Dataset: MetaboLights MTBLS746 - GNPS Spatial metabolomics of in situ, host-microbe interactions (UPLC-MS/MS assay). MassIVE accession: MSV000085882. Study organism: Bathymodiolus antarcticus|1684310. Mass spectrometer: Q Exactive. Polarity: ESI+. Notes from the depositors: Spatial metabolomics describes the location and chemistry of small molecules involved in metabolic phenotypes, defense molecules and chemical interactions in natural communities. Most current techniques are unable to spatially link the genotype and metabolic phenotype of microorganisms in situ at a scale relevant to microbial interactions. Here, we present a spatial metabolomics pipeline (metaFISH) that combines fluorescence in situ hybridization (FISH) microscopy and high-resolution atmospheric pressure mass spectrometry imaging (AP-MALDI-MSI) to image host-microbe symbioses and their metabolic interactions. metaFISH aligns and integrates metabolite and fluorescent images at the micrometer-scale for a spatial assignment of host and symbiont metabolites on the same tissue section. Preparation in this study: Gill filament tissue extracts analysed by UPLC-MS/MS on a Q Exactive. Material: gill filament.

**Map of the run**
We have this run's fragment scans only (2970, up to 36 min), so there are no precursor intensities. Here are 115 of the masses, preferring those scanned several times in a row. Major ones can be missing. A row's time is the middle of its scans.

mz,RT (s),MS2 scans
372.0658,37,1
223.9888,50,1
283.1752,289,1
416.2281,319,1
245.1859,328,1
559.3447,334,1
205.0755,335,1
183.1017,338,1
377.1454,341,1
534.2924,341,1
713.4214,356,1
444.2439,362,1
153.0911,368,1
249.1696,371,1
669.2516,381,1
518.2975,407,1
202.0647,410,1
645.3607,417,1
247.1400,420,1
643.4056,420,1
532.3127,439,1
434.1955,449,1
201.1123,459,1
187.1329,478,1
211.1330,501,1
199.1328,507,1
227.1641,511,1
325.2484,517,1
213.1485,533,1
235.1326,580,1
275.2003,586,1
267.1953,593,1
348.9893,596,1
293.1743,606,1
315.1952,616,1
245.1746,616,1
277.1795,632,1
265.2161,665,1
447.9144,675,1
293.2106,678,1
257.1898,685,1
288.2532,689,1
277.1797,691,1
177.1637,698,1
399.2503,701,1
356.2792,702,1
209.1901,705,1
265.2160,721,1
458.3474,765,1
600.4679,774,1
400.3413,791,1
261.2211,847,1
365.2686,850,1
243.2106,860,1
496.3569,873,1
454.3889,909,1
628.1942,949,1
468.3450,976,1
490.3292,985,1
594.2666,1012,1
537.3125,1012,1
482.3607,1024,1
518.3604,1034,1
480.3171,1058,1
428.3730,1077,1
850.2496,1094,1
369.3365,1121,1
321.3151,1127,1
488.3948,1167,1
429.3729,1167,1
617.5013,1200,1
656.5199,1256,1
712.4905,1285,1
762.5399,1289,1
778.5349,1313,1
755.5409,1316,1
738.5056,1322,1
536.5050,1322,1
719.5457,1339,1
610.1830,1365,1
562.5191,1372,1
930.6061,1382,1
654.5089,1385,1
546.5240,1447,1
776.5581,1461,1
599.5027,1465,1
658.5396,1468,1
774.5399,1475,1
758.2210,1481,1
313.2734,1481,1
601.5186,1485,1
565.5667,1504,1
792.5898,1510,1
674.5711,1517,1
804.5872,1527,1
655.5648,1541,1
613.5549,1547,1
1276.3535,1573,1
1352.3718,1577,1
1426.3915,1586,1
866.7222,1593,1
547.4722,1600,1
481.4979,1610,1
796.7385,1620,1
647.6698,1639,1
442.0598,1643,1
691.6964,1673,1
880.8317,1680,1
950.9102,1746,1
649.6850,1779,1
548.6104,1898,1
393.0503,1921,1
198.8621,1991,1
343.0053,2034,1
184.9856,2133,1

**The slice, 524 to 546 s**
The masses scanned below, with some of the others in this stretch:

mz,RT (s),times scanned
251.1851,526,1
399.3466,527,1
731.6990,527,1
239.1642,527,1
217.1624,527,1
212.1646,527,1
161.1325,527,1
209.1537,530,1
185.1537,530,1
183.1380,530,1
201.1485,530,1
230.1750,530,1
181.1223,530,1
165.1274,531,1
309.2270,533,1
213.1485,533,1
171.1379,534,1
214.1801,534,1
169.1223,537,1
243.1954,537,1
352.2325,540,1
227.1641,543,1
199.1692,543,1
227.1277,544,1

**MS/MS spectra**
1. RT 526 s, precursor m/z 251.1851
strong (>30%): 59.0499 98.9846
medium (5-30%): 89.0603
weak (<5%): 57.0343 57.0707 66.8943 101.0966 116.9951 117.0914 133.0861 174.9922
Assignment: Likely formula C12H26O5 ([M+H]+, ion C12H27O5+). Much of the strong signal is not assigned to this ion.

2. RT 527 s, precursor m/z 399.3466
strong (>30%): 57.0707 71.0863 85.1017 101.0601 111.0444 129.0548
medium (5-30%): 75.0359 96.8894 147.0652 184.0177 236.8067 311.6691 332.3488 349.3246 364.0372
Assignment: Likely formula C24H46O4 ([M+H]+, ion C24H47O4+). Confidence 0.98.
Ranked candidates for C24H46O4 [M+H]+: 16% bis(7-methyloctyl) hexanedioate, CC(C)CCCCCCOC(=O)CCCCC(=O)OCCCCCCC(C)C; 3% dinonyl hexanedioate, CCCCCCCCCOC(=O)CCCCC(=O)OCCCCCCCCC; 81% other
Peak formulas, by exact mass: 147.0652 C6H11O4+; 129.0548 C6H9O3+; 111.0444 C6H7O2+; 101.0601 C5H9O2+; 85.1017 C6H13+; 71.0863 C5H11+; 57.0707 C4H9+

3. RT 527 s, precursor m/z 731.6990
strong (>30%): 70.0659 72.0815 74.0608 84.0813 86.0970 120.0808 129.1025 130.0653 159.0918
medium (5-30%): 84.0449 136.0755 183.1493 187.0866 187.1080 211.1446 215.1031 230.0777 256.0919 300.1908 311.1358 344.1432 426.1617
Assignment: Small ions: 159.0918 C10H11N2+, 130.0653 C9H8N+, 129.1025 C6H13N2O+, 120.0808 C8H10N+, 86.0970 C5H12N+, 84.0813 C5H10N+, 84.0449 C4H6NO+, 74.0608 C3H8NO+, 72.0815 C4H10N+. Commonly read as 159.0918 (tryptophan immonium), 130.0653 (indole methylene), 120.0808 (phenylalanine immonium), though other structures fit.

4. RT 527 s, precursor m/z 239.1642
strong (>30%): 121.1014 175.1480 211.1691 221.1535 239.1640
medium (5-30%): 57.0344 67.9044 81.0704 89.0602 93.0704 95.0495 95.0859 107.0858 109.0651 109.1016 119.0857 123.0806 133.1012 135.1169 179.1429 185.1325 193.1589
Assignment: The ion is C14H23O3+. Confidence 0.99.
Peak formulas, by exact mass: 239.1640 precursor; 221.1535 C14H21O2+ loss of H2O; 211.1691 C13H23O2+ loss of CO; 193.1589 C13H21O+ loss of CH2O2; 185.1325 C14H17+ loss of 3 H2O; 179.1429 C12H19O+ loss of C2H4O2; 175.1480 C13H19+ loss of CH2O2 + H2O; 135.1169 C10H15+; 133.1012 C10H13+; 123.0806 C8H11O+; 121.1014 C9H13+; 119.0857 C9H11+; 109.1016 C8H13+; 109.0651 C7H9O+; 107.0858 C8H11+; 95.0859 C7H11+; 95.0495 C6H7O+; 93.0704 C7H9+; 81.0704 C6H9+; 57.0344 C3H5O+

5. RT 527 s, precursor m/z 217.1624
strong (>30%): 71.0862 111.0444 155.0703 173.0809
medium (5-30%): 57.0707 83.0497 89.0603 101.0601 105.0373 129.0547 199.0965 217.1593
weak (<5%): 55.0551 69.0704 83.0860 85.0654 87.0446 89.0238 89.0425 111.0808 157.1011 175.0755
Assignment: Small ions: 71.0862 C5H11+.

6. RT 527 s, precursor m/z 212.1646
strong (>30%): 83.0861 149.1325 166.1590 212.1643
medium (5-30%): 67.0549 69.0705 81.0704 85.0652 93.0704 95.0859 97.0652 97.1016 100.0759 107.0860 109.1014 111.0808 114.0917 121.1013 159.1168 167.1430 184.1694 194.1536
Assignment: The ion is C12H22NO2+. Confidence 1.00.
Peak formulas, by exact mass: 212.1643 precursor; 194.1536 C12H20NO+ loss of H2O; 184.1694 C11H22NO+ loss of CO; 167.1430 C11H19O+ loss of CH3NO; 166.1590 C11H20N+ loss of CH2O2; 159.1168 C12H15+ loss of 2 H2O + NH3; 149.1325 C11H17+ loss of CH5NO2; 121.1013 C9H13+ loss of C3H9NO2; 114.0917 C6H12NO+ loss of C6H10O; 111.0808 C7H11O+; 109.1014 C8H13+; 107.0860 C8H11+; 100.0759 C5H10NO+; 97.1016 C7H13+; 97.0652 C6H9O+; 95.0859 C7H11+; 93.0704 C7H9+; 85.0652 C5H9O+; 83.0861 C6H11+; 81.0704 C6H9+; 69.0705 C5H9+; 67.0549 C5H7+

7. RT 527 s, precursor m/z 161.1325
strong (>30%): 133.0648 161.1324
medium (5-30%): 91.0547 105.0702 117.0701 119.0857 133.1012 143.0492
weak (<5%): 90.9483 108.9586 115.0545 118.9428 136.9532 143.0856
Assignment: The ion is C12H17+.

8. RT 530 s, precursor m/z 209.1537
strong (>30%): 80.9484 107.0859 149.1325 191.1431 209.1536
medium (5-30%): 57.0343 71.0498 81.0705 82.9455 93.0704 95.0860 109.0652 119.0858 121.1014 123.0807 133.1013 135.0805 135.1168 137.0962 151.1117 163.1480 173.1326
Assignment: The ion is C13H21O2+. Confidence 1.00.
Ranked candidates for C13H20O2 [M+H]+: 11% CC(=O)C=CC12OC1(C)CCCC2(C)C; 3% 3,3,5-trimethyl-4-[(E)-3-oxobut-1-enyl]cyclohexan-1-one, CC(=O)C=CC1C(C)CC(=O)CC1(C)C; 86% other
Peak formulas, by exact mass: 209.1536 precursor; 191.1431 C13H19O+ loss of H2O; 173.1326 C13H17+ loss of 2 H2O; 163.1480 C12H19+ loss of CH2O2; 151.1117 C10H15O+ loss of C3H6O; 149.1325 C11H17+ loss of C2H4O2; 137.0962 C9H13O+ loss of C4H8O; 135.1168 C10H15+ loss of C3H6O2; 135.0805 C9H11O+ loss of C4H10O; 133.1013 C10H13+ loss of C3H8O2; 123.0807 C8H11O+ loss of C5H10O; 121.1014 C9H13+ loss of C4H8O2; 119.0858 C9H11+ loss of C4H10O2; 109.0652 C7H9O+; 107.0859 C8H11+; 95.0860 C7H11+; 93.0704 C7H9+; 81.0705 C6H9+; 71.0498 C4H7O+; 57.0343 C3H5O+

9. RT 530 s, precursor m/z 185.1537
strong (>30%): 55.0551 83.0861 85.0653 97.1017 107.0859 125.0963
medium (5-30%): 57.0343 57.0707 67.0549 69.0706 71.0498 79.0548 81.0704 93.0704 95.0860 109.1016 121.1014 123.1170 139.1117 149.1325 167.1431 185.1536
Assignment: Likely formula C11H20O2 ([M+H]+, ion C11H21O2+). Confidence 0.81.
Peak formulas, by exact mass: 185.1536 precursor; 167.1431 C11H19O+ loss of H2O; 149.1325 C11H17+ loss of 2 H2O; 139.1117 C9H15O+ loss of C2H6O; 125.0963 C8H13O+ loss of C3H8O; 123.1170 C9H15+ loss of C2H6O2; 121.1014 C9H13+; 109.1016 C8H13+ loss of C3H8O2; 107.0859 C8H11+; 97.1017 C7H13+ loss of C4H8O2; 95.0860 C7H11+ loss of C4H10O2; 93.0704 C7H9+; 85.0653 C5H9O+; 83.0861 C6H11+; 81.0704 C6H9+; 79.0548 C6H7+; 71.0498 C4H7O+; 69.0706 C5H9+; 67.0549 C5H7+; 57.0707 C4H9+; 57.0343 C3H5O+; 55.0551 C4H7+

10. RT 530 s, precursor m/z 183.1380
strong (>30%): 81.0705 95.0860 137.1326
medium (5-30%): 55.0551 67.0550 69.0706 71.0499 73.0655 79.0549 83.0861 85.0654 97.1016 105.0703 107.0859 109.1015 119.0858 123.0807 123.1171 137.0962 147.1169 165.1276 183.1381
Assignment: The ion is C11H19O2+. Confidence 1.00.
Peak formulas, by exact mass: 183.1381 precursor; 165.1276 C11H17O+ loss of H2O; 147.1169 C11H15+ loss of 2 H2O; 137.1326 C10H17+ loss of CH2O2; 137.0962 C9H13O+ loss of C2H6O; 123.1171 C9H15+ loss of C2H4O2; 123.0807 C8H11O+ loss of C3H8O; 119.0858 C9H11+; 109.1015 C8H13+ loss of C3H6O2; 107.0859 C8H11+ loss of C3H8O2; 105.0703 C8H9+; 97.1016 C7H13+ loss of C4H6O2; 95.0860 C7H11+ loss of C4H8O2; 85.0654 C5H9O+ loss of C6H10O; 83.0861 C6H11+; 81.0705 C6H9+; 79.0549 C6H7+; 73.0655 C4H9O+; 71.0499 C4H7O+; 69.0706 C5H9+; 67.0550 C5H7+; 55.0551 C4H7+

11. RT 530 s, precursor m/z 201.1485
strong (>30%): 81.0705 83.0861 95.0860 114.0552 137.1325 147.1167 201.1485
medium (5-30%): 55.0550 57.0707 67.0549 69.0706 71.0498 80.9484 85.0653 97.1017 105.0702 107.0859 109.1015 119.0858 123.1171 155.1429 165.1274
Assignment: Likely formula C11H20O3 ([M+H]+, ion C11H21O3+). Confidence 0.96.
Peak formulas, by exact mass: 201.1485 precursor; 165.1274 C11H17O+ loss of 2 H2O; 155.1429 C10H19O+ loss of CH2O2; 147.1167 C11H15+ loss of 3 H2O; 137.1325 C10H17+ loss of CH2O2 + H2O; 123.1171 C9H15+ loss of C2H6O3; 119.0858 C9H11+; 109.1015 C8H13+ loss of C3H8O3; 107.0859 C8H11+; 105.0702 C8H9+; 97.1017 C7H13+; 95.0860 C7H11+; 85.0653 C5H9O+; 83.0861 C6H11+; 81.0705 C6H9+; 71.0498 C4H7O+; 69.0706 C5H9+; 67.0549 C5H7+; 57.0707 C4H9+; 55.0550 C4H7+

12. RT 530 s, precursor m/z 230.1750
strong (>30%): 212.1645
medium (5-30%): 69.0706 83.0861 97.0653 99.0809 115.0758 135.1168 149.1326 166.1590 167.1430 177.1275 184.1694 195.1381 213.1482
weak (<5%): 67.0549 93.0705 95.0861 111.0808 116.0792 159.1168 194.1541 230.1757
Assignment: Likely formula C12H23NO3 ([M+H]+, ion C12H24NO3+). Confidence 0.97. Class: Fatty Acyls.
Ranked candidates for C12H23NO3 [M+H]+: 21% 12-amino-12-oxododecanoic acid, NC(=O)CCCCCCCCCCC(=O)O (in silico); 79% other
Peak formulas, by exact mass: 230.1757 precursor; 213.1482 C12H21O3+ loss of NH3; 212.1645 C12H22NO2+ loss of H2O; 195.1381 C12H19O2+ loss of H2O + NH3; 184.1694 C11H22NO+ loss of CH2O2; 177.1275 C12H17O+ loss of 2 H2O + NH3; 167.1430 C11H19O+ loss of CH5NO2; 166.1590 C11H20N+ loss of CH2O2 + H2O; 149.1326 C11H17+; 135.1168 C10H15+; 115.0758 C6H11O2+; 99.0809 C6H11O+; 97.0653 C6H9O+; 83.0861 C6H11+; 69.0706 C5H9+

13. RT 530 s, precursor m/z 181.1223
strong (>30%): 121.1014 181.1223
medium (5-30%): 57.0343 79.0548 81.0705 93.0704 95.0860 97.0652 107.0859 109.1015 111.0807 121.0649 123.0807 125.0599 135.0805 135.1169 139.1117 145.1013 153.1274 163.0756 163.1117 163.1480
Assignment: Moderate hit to Dihydroactinidiolide, CC1(C)CCCC2(C)OC(=O)C=C12; C11H16O2 as [M+H]+. The formula is firmer than the structure.
Peak formulas, by exact mass: 181.1223 precursor; 163.1117 C11H15O+ loss of H2O; 153.1274 C10H17O+ loss of CO; 145.1013 C11H13+ loss of 2 H2O; 135.1169 C10H15+ loss of CH2O2; 125.0599 C7H9O2+ loss of C4H8; 123.0807 C8H11O+ loss of C3H6O; 121.1014 C9H13+ loss of C2H4O2; 121.0649 C8H9O+ loss of C3H8O; 109.1015 C8H13+ loss of C3H4O2; 107.0859 C8H11+ loss of C3H6O2; 97.0652 C6H9O+ loss of C5H8O; 95.0860 C7H11+ loss of C4H6O2; 93.0704 C7H9+ loss of C4H8O2; 81.0705 C6H9+; 79.0548 C6H7+

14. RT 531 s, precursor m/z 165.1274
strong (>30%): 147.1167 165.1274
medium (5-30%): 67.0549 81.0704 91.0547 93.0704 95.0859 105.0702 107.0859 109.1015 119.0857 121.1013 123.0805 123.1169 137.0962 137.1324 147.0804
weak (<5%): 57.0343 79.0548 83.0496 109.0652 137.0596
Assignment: Comes out with scan 11, and the two masses fit one molecule, C11H20O3, as [M+H]+ there and [M+H-2H2O]+ here. That would make the ion C11H17O+.
Peak formulas, by exact mass: 165.1274 precursor; 147.1167 C11H15+ loss of H2O; 137.1324 C10H17+ loss of CO; 137.0962 C9H13O+ loss of C2H4; 123.1169 C9H15+ loss of C2H2O; 123.0805 C8H11O+ loss of C3H6; 121.1013 C9H13+ loss of C2H4O; 119.0857 C9H11+ loss of C2H6O; 109.1015 C8H13+ loss of C3H4O; 109.0652 C7H9O+ loss of C4H8; 107.0859 C8H11+ loss of C3H6O; 105.0702 C8H9+ loss of C3H8O; 95.0859 C7H11+ loss of C4H6O; 93.0704 C7H9+ loss of C4H8O; 91.0547 C7H7+ loss of C4H10O; 83.0496 C5H7O+ loss of C6H10; 81.0704 C6H9+ loss of C5H8O; 79.0548 C6H7+ loss of C5H10O; 67.0549 C5H7+ loss of C6H10O; 57.0343 C3H5O+

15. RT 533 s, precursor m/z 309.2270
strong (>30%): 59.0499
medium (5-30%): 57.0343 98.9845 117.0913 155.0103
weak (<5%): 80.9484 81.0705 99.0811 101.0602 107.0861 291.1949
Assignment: Likely formula C15H32O6 ([M+H]+, ion C15H33O6+). Confidence 0.91. Class: Organooxygen compounds.
Peak formulas, by exact mass: 117.0913 C6H13O2+; 59.0499 C3H7O+; 57.0343 C3H5O+

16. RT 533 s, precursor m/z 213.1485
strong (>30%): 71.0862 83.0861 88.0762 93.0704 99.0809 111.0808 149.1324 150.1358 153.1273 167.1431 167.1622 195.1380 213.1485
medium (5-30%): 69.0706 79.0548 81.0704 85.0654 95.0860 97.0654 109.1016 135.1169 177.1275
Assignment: Appears at about the same time as scan 12, and the two masses fit one molecule, C12H23NO3, as [M+H]+ there and [M+H-NH3]+ here. So this ion is probably C12H21O3+.
Peak formulas, by exact mass: 213.1485 precursor; 195.1380 C12H19O2+ loss of H2O; 177.1275 C12H17O+ loss of 2 H2O; 167.1431 C11H19O+ loss of CH2O2; 153.1273 C10H17O+ loss of C2H4O2; 149.1324 C11H17+ loss of CH2O2 + H2O; 135.1169 C10H15+ loss of C2H6O3; 111.0808 C7H11O+; 109.1016 C8H13+; 99.0809 C6H11O+; 97.0654 C6H9O+; 95.0860 C7H11+; 93.0704 C7H9+; 85.0654 C5H9O+; 83.0861 C6H11+; 81.0704 C6H9+; 79.0548 C6H7+; 71.0862 C5H11+; 69.0706 C5H9+

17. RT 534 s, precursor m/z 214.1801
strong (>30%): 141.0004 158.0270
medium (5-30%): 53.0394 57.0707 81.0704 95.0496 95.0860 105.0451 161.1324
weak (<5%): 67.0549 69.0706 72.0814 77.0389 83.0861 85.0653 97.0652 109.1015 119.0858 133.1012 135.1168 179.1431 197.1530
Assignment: The ion is C12H24NO2+. Much of the strong signal is not assigned to this ion.

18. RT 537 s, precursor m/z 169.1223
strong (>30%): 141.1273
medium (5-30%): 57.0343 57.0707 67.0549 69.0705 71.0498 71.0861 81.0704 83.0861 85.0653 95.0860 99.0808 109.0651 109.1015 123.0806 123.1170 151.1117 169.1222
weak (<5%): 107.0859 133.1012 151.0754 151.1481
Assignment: The ion is C10H17O2+. Confidence 1.00.
Peak formulas, by exact mass: 169.1222 precursor; 151.1117 C10H15O+ loss of H2O; 141.1273 C9H17O+ loss of CO; 133.1012 C10H13+ loss of 2 H2O; 123.1170 C9H15+ loss of CH2O2; 123.0806 C8H11O+ loss of C2H6O; 109.1015 C8H13+ loss of C2H4O2; 109.0651 C7H9O+ loss of C3H8O; 107.0859 C8H11+ loss of C2H6O2; 99.0808 C6H11O+ loss of C4H6O; 95.0860 C7H11+ loss of C3H6O2; 85.0653 C5H9O+ loss of C5H8O; 83.0861 C6H11+ loss of C4H6O2; 81.0704 C6H9+ loss of C4H8O2; 71.0861 C5H11+ loss of C5H6O2; 71.0498 C4H7O+ loss of C6H10O; 69.0705 C5H9+; 67.0549 C5H7+; 57.0707 C4H9+; 57.0343 C3H5O+

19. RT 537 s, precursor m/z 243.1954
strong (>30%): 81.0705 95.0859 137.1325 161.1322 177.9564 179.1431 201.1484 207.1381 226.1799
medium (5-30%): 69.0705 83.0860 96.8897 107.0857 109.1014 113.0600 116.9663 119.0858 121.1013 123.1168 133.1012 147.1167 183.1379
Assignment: Likely formula C14H26O3 ([M+H]+, ion C14H27O3+). Confidence 0.91.
Peak formulas, by exact mass: 201.1484 C11H21O3+ loss of C3H6; 183.1379 C11H19O2+ loss of C3H8O; 179.1431 C12H19O+; 161.1322 C12H17+; 147.1167 C11H15+; 137.1325 C10H17+; 133.1012 C10H13+; 123.1168 C9H15+; 121.1013 C9H13+; 119.0858 C9H11+; 113.0600 C6H9O2+; 109.1014 C8H13+; 107.0857 C8H11+; 95.0859 C7H11+; 83.0860 C6H11+; 81.0705 C6H9+; 69.0705 C5H9+

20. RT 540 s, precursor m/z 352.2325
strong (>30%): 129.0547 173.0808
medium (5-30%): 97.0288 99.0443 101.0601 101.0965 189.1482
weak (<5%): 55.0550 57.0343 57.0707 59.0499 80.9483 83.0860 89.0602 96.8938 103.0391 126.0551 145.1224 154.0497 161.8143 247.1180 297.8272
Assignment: Likely formula C16H30O7 ([M+NH4]+, ion C16H34NO7+). Confidence 0.97.
Ranked candidates for C16H30O7 [M+NH4]+: 18% CCCCOCCOCCOCCOC(=O)CCCC(=O)OC (in silico); 82% other
Peak formulas, by exact mass: 189.1482 C10H21O3+; 173.0808 C8H13O4+; 129.0547 C6H9O3+; 101.0965 C6H13O+; 101.0601 C5H9O2+; 99.0443 C5H7O2+; 97.0288 C5H5O2+

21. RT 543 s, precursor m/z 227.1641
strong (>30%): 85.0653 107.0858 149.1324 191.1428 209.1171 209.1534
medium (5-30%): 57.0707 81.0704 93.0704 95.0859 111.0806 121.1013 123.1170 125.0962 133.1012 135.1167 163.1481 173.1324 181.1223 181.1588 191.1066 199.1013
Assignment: Likely formula C13H22O3 ([M+H]+, ion C13H23O3+). Confidence 0.89.
Peak formulas, by exact mass: 209.1534 C13H21O2+ loss of H2O; 191.1428 C13H19O+ loss of 2 H2O; 181.1588 C12H21O+ loss of CH2O2; 181.1223 C11H17O2+ loss of C2H6O; 173.1324 C13H17+ loss of 3 H2O; 163.1481 C12H19+ loss of CH2O2 + H2O; 149.1324 C11H17+ loss of C2H6O3; 135.1167 C10H15+ loss of C3H8O3; 133.1012 C10H13+; 125.0962 C8H13O+; 123.1170 C9H15+; 121.1013 C9H13+; 111.0806 C7H11O+; 107.0858 C8H11+; 95.0859 C7H11+; 93.0704 C7H9+; 85.0653 C5H9O+; 81.0704 C6H9+; 57.0707 C4H9+

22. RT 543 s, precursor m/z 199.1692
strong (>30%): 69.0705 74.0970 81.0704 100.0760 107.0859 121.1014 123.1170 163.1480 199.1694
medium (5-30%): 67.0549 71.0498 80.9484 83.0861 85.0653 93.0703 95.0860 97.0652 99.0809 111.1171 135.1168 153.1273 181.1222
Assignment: Likely formula C12H22O2 ([M+H]+, ion C12H23O2+). Confidence 0.85.
Peak formulas, by exact mass: 199.1694 precursor; 163.1480 C12H19+ loss of 2 H2O; 153.1273 C10H17O+ loss of C2H6O; 135.1168 C10H15+; 123.1170 C9H15+ loss of C3H8O2; 121.1014 C9H13+; 111.1171 C8H15+ loss of C4H8O2; 107.0859 C8H11+; 99.0809 C6H11O+; 97.0652 C6H9O+; 95.0860 C7H11+; 93.0703 C7H9+; 85.0653 C5H9O+; 83.0861 C6H11+; 81.0704 C6H9+; 71.0498 C4H7O+; 69.0705 C5H9+; 67.0549 C5H7+

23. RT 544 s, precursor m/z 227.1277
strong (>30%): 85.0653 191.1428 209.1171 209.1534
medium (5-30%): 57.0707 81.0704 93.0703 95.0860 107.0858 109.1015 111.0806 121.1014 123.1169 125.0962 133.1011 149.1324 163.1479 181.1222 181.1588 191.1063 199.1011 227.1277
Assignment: Likely formula C12H18O4 ([M+H]+, ion C12H19O4+). Confidence 0.76.
Peak formulas, by exact mass: 227.1277 precursor; 209.1171 C12H17O3+ loss of H2O; 191.1063 C12H15O2+ loss of 2 H2O; 181.1222 C11H17O2+ loss of CH2O2; 149.1324 C11H17+ loss of CH2O4; 133.1011 C10H13+ loss of C2H6O4; 125.0962 C8H13O+; 123.1169 C9H15+; 121.1014 C9H13+; 111.0806 C7H11O+; 109.1015 C8H13+; 107.0858 C8H11+; 95.0860 C7H11+; 93.0703 C7H9+; 85.0653 C5H9O+; 81.0704 C6H9+; 57.0707 C4H9+

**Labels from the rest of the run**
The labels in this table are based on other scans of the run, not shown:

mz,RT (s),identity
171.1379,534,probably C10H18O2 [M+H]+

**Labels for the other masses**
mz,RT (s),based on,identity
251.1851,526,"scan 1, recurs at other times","probably C12H26O5 [M+H]+ (the spectrum may be mixed) (perhaps background, or a peak's tail)"
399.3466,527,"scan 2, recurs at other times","probably C24H46O4 [M+H]+ (perhaps background, or a peak's tail)"
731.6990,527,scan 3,unknown
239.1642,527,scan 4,C14H23O3+
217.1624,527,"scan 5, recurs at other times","unknown (perhaps background, or a peak's tail)"
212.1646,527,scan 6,C12H22NO2+
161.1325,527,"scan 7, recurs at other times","probably C12H17+ (perhaps background, or a peak's tail)"
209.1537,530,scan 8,C13H21O2+
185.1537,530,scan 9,probably C11H20O2 [M+H]+
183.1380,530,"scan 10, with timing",probably [M+H-H2O]+ of the molecule that gives 201.1485 (C11H20O3)
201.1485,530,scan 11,probably C11H20O3 [M+H]+
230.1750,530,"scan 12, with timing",probably [M+NH4]+ of the molecule that gives 213.1485 (C12H20O3)
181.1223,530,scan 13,"tentatively Dihydroactinidiolide or an isomer, C11H16O2 [M+H]+"
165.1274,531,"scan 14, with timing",probably [M+H-2H2O]+ of the molecule that gives 201.1485 (C11H20O3)
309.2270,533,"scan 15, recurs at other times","probably C15H32O6 [M+H]+ (perhaps background, or a peak's tail)"
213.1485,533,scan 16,probably C12H20O3 [M+H]+
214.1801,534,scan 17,probably C12H24NO2+ (the spectrum may be mixed)
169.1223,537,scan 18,C10H17O2+
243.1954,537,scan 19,probably C14H26O3 [M+H]+
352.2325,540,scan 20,probably C16H30O7 [M+NH4]+
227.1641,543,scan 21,probably C13H22O3 [M+H]+
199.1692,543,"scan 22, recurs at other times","probably C12H22O2 [M+H]+ (perhaps background, or a peak's tail)"
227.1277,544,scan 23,probably C12H18O4 [M+H]+

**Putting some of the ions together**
- At 530 s, 3 masses probably come from one molecule, C11H20O3: 201.1485 [M+H]+, 183.1380 [M+H-H2O]+ and 165.1274 [M+H-2H2O]+.
- At 533 s, 2 masses probably come from one molecule, C12H20O3: 213.1485 [M+H]+ and 230.1750 [M+NH4]+.